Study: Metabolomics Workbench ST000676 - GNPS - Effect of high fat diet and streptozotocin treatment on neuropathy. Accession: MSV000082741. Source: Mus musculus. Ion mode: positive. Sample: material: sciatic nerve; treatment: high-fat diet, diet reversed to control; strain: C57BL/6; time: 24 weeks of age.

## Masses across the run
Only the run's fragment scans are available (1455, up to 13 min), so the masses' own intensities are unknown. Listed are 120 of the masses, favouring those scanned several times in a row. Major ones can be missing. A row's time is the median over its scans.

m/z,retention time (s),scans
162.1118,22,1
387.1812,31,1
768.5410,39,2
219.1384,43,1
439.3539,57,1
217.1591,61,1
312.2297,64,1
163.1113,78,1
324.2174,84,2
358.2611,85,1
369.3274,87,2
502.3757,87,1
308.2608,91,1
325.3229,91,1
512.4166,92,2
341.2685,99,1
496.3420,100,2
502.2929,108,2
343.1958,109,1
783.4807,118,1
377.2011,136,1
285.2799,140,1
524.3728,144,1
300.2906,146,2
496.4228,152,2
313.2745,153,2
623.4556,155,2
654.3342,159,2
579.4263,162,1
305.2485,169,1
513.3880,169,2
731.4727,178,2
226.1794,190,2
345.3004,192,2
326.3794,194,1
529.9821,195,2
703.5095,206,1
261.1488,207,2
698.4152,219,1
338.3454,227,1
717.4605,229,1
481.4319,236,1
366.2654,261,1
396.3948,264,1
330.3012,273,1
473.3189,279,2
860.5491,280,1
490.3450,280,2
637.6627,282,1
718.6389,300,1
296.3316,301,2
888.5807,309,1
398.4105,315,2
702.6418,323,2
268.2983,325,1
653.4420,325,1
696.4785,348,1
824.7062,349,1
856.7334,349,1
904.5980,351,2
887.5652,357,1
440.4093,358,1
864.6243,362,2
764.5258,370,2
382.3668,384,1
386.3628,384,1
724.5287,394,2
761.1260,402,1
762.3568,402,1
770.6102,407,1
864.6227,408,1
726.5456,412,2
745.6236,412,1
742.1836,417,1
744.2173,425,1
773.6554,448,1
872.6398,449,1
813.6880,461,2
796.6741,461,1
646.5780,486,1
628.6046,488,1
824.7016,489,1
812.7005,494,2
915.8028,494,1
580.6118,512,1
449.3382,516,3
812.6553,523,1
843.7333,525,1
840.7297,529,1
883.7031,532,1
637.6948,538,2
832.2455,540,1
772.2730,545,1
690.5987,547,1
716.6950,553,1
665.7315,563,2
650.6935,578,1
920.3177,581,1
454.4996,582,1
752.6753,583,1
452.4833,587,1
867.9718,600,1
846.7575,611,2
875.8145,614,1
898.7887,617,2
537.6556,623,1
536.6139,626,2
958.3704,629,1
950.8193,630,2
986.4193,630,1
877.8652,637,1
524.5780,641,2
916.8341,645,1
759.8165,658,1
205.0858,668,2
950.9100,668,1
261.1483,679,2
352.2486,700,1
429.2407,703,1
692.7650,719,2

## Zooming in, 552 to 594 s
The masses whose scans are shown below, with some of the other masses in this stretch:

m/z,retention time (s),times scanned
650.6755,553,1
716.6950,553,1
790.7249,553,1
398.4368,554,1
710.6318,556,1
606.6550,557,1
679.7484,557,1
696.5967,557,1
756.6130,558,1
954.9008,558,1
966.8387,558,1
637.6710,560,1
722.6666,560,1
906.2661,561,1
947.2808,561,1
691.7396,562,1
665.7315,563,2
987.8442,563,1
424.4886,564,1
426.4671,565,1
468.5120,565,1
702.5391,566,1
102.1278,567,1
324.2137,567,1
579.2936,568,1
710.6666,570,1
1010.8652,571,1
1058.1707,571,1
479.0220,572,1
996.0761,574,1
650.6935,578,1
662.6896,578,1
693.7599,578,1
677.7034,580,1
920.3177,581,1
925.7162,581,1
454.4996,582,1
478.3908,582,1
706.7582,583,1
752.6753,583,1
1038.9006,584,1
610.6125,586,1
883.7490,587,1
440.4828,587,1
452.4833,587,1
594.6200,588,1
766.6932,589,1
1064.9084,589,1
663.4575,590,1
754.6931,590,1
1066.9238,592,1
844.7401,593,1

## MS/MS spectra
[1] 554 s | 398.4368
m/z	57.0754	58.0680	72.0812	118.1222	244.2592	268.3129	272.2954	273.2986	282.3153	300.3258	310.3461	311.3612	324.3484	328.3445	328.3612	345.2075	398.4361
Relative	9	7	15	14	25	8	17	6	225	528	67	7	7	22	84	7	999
Ion formula C26H56NO+; adduct and structure open.
Peak formulas, by exact mass:
- 282.3153 = C19H40N+ (C7H16O lost)
- 300.3258 = C19H42NO+ (C7H14 lost)
- 310.3461 = C21H44N+ (C5H12O lost)
- 398.4361 = C26H56NO+ (precursor)

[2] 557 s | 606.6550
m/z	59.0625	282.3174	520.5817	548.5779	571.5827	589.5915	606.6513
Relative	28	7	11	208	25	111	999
Reads as inorganic or metal-containing ion.

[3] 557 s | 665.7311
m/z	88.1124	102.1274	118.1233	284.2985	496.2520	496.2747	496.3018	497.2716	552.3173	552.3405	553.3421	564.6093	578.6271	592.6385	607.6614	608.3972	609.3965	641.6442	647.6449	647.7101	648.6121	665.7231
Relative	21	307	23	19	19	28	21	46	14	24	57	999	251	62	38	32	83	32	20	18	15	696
Small ions: 102.1274 C6H16N+. Tentative formulas, best first: C44H93N2O+, score 0.34. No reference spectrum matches.

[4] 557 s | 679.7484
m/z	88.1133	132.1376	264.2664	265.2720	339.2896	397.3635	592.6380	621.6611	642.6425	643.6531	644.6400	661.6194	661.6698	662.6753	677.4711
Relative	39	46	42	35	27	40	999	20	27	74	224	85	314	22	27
Reads as inorganic or metal-containing ion.

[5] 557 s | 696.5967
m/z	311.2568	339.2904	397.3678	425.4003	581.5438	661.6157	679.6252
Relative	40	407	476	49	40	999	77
Ion formula probably C45H78NO4+. This scan alone may not settle the call.

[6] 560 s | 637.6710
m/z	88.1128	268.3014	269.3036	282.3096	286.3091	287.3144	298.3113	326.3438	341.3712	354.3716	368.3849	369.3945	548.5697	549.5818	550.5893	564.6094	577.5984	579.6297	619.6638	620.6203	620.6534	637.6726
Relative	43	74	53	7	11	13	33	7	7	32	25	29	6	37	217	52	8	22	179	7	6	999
C42H86NO2+; most likely C42H85NO2 as [M+H]+. No structure assigned. The selected precursor is its M+1 isotope peak.

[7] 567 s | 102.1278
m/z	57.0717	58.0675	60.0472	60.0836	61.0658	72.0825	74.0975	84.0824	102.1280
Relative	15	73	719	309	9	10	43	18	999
Ion formula probably C6H16N+.

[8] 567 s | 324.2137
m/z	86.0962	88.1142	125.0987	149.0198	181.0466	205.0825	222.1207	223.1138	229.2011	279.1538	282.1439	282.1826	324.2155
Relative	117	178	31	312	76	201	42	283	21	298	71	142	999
Precursor loses C2H7N to 279.1538. Small ions: 86.0962 C5H12N+. Commonly read as 86.0962 (leucine or isoleucine immonium), though other structures fit. Formula: undetermined. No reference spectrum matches.

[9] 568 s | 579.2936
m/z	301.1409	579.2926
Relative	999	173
Ion formula C32H44NaO8+; adduct and structure open. This scan alone may not settle the call.
Peak formulas, by exact mass:
- 301.1409 = C16H22NaO4+
- 579.2926 = C32H44NaO8+ (precursor)

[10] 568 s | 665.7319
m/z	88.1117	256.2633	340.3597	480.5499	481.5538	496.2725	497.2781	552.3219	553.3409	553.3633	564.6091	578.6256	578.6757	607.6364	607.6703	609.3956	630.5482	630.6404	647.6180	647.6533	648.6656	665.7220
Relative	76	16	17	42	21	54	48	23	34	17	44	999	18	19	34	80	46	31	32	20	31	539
Small ions: 88.1117 C5H14N+. Tentative formulas, best first: C44H93N2O+, score 0.11. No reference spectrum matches.

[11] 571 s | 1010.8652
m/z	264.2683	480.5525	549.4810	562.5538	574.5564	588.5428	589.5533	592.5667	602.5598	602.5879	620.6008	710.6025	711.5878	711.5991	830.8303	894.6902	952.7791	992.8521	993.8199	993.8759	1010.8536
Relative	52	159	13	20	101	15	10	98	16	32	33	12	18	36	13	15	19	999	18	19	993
C60H116NO10+; most likely C60H115NO10 as [M+H]+. No structure assigned. Class: Sphingolipids.
Candidates for C60H115NO10 [M+H]+, with the chance of each:
- CCCCCCCCCCCCCC=CC(O)C(COC1OC(CO)C(O)C(O)C1OC(=O)CCCCCCCCCCCCCCC)NC(=O)C(O)CCCCCCCCCCCCCCCCCC, p=27%
- CCCCCCCCCCCC=CC(O)C(COC1OC(CO)C(O)C(O)C1OC(=O)CCCCCCCCCCCCCCC)NC(=O)C(O)CCCCCCCCCCCCCCCCCCCC, p=3%
- not listed, p=70%
Peak formulas, by exact mass:
- 264.2683 = C18H34N+
- 480.5525 = C33H70N+
- 574.5564 = C38H72NO2+
- 592.5667 = C38H74NO3+
- 992.8521 = C60H114NO9+ (H2O lost)
- 1010.8536 = C60H116NO10+ (precursor)

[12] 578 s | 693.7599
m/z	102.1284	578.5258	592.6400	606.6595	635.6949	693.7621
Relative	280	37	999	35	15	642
Reads as inorganic or metal-containing ion.

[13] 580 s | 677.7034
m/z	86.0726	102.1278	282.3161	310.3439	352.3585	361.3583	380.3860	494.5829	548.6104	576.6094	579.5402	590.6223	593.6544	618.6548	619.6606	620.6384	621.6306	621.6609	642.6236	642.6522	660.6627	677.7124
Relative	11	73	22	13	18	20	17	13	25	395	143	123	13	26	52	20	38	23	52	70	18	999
Reads as inorganic or metal-containing ion.

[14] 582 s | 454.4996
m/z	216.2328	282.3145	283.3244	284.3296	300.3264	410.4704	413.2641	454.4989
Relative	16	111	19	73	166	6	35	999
C30H64NO+; most likely C30H64NO as [M]+. No structure assigned.
Peak formulas, by exact mass:
- 216.2328 = C13H30NO+
- 282.3145 = C19H40N+ (C11H24O lost)
- 284.3296 = C19H42N+ (C11H22O lost)
- 300.3264 = C19H42NO+ (C11H22 lost)
- 454.4989 = C30H64NO+ (precursor)

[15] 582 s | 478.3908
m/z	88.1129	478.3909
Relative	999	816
Ion formula probably C29H52NO4+. Class: Steroids and steroid derivatives. This scan alone may not settle the call.
Peak formulas, by exact mass:
- 88.1129 = C5H14N+
- 478.3909 = C29H52NO4+ (precursor)

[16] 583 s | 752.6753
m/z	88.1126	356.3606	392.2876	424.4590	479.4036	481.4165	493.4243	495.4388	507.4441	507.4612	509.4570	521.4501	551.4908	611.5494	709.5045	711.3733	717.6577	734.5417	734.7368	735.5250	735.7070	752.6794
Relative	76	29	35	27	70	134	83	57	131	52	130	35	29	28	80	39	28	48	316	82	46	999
Ion formula probably C46H90NO6+.

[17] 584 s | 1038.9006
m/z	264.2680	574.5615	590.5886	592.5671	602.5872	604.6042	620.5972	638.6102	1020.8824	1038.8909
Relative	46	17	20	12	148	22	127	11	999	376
C62H120NO10+; most likely C62H119NO10 as [M+H]+. No structure assigned. Class: Sphingolipids.
Peak formulas, by exact mass:
- 264.2680 = C18H34N+
- 602.5872 = C40H76NO2+
- 620.5972 = C40H78NO3+
- 1020.8824 = C62H118NO9+ (H2O lost)
- 1038.8909 = C62H120NO10+ (precursor)

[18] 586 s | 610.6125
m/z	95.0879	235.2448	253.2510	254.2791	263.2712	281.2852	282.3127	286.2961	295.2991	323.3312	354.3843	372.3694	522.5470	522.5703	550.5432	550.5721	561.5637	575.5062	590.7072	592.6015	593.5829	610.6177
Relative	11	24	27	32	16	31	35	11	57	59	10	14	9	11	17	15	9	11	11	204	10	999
Ion formula probably C39H80NO3+.
Peak formulas, by exact mass:
- 253.2510 = C17H33O+
- 281.2852 = C19H37O+
- 295.2991 = C20H39O+
- 323.3312 = C22H43O+
- 561.5637 = C38H73O2+
- 592.6015 = C39H78NO2+ (H2O lost)
- 593.5829 = C39H77O3+ (NH3 lost)
- 610.6177 = C39H80NO3+ (precursor)

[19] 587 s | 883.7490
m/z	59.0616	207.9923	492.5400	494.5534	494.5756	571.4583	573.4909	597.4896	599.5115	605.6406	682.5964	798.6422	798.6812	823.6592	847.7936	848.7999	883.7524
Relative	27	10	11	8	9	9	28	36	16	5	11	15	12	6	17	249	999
Ion formula probably C55H99N2O6+. Another ion of the same compound would help confirm this.

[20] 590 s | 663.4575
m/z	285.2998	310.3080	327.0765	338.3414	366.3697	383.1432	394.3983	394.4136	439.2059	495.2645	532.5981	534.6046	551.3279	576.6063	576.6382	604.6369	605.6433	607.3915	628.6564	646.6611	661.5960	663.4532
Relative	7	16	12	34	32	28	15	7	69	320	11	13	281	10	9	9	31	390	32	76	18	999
[M+H]+ of C42H63O4P; best candidate, uncertain: Tris(2,4-di-tert-butylphenyl)phosphate, CC(C)(C)c1ccc(OP(=O)(Oc2ccc(C(C)(C)C)cc2C(C)(C)C)Oc2ccc(C(C)(C)C)cc2C(C)(C)C)c(C(C)(C)C)c1. Class: Organic phosphoric acids and derivatives.
Candidates for C42H63O4P [M+H]+, with the chance of each:
- Tris(2,4-di-tert-butylphenyl)phosphate, CC(C)(C)c1ccc(OP(=O)(Oc2ccc(C(C)(C)C)cc2C(C)(C)C)Oc2ccc(C(C)(C)C)cc2C(C)(C)C)c(C(C)(C)C)c1, p=67%
- tris(3,5-ditert-butylphenyl) phosphate, CC(C)(C)c1cc(OP(=O)(Oc2cc(C(C)(C)C)cc(C(C)(C)C)c2)Oc2cc(C(C)(C)C)cc(C(C)(C)C)c2)cc(C(C)(C)C)c1, p=4%
- not listed, p=29%
Peak formulas, by exact mass:
- 383.1432 = C22H24O4P+
- 439.2059 = C26H32O4P+
- 495.2645 = C30H40O4P+ (C12H24 lost)
- 551.3279 = C34H48O4P+ (C8H16 lost)
- 607.3915 = C38H56O4P+ (C4H8 lost)
- 663.4532 = C42H64O4P+ (precursor)

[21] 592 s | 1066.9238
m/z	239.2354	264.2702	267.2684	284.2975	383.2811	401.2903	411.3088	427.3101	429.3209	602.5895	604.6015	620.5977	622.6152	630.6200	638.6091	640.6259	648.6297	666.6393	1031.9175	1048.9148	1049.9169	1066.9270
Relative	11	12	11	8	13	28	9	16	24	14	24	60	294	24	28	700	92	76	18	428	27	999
[M+H]+ of C64H123NO10; a weak lead is CCCCCCCCCCCC=CC(O)C(COC1OC(CO)C(O)C(O)C1OC(=O)CCCCCCCCCCCCCCC)NC(=O)C(O)CCCCCCCCCCCCCCCCCCCCCCCC or something close to it. Class: Sphingolipids.
Peak formulas, by exact mass:
- 620.5977 = C40H78NO3+
- 622.6152 = C40H80NO3+
- 640.6259 = C40H82NO4+
- 648.6297 = C42H82NO3+
- 666.6393 = C42H84NO4+
- 1048.9148 = C64H122NO9+ (H2O lost)
- 1066.9270 = C64H124NO10+ (precursor)

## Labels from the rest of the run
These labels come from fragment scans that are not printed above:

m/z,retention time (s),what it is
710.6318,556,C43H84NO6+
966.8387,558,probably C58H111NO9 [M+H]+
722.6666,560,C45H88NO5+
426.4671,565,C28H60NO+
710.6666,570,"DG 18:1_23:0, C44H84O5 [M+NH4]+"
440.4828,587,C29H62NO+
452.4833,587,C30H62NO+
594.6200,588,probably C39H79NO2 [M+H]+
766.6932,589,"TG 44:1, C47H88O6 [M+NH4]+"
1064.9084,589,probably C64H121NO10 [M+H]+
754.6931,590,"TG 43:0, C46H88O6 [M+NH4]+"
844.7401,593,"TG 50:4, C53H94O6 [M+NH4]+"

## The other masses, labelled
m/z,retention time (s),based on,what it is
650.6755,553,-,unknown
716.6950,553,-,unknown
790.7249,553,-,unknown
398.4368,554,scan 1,C26H56NO+
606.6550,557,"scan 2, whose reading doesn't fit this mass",unknown
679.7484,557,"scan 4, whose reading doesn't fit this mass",unknown
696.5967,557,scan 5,tentatively C45H78NO4+
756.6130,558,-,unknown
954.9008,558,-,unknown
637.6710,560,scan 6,perhaps an isotope peak of C42H86NO2+
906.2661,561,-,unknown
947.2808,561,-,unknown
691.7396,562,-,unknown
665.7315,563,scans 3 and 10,unknown
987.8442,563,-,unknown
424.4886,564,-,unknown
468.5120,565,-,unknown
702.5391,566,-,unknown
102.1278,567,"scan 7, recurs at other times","tentatively C6H16N+ (perhaps background, or a peak's tail)"
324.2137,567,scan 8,unknown
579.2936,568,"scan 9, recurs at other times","probably C32H44NaO8+ (perhaps background, or a peak's tail)"
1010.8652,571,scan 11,probably C60H115NO10 [M+H]+
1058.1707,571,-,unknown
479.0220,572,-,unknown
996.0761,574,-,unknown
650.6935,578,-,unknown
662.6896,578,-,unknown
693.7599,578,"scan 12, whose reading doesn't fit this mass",unknown
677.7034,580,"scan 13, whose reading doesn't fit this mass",unknown
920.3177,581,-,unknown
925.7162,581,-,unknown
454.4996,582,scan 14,probably C30H64NO [M]+
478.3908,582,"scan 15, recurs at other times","tentatively C29H52NO4+ (perhaps background, or a peak's tail)"
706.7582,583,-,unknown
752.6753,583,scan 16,tentatively C46H90NO6+
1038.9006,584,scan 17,probably C62H119NO10 [M+H]+
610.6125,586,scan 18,tentatively C39H80NO3+
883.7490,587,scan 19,tentatively C55H99N2O6+
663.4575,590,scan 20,"tentatively Tris(2,4-di-tert-butylphenyl)phosphate, C42H63O4P [M+H]+, usually a lab contaminant"
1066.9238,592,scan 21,"tentatively CCCCCCCCCCCC=CC(O)C(COC1OC(CO)C(O)C(O)C1OC(=O)CCCCCCCCCCCCCCC)NC(=O)C(O)CCCCCCCCCCCCCCCCCCCCCCCC or an isomer, C64H123NO10 [M+H]+"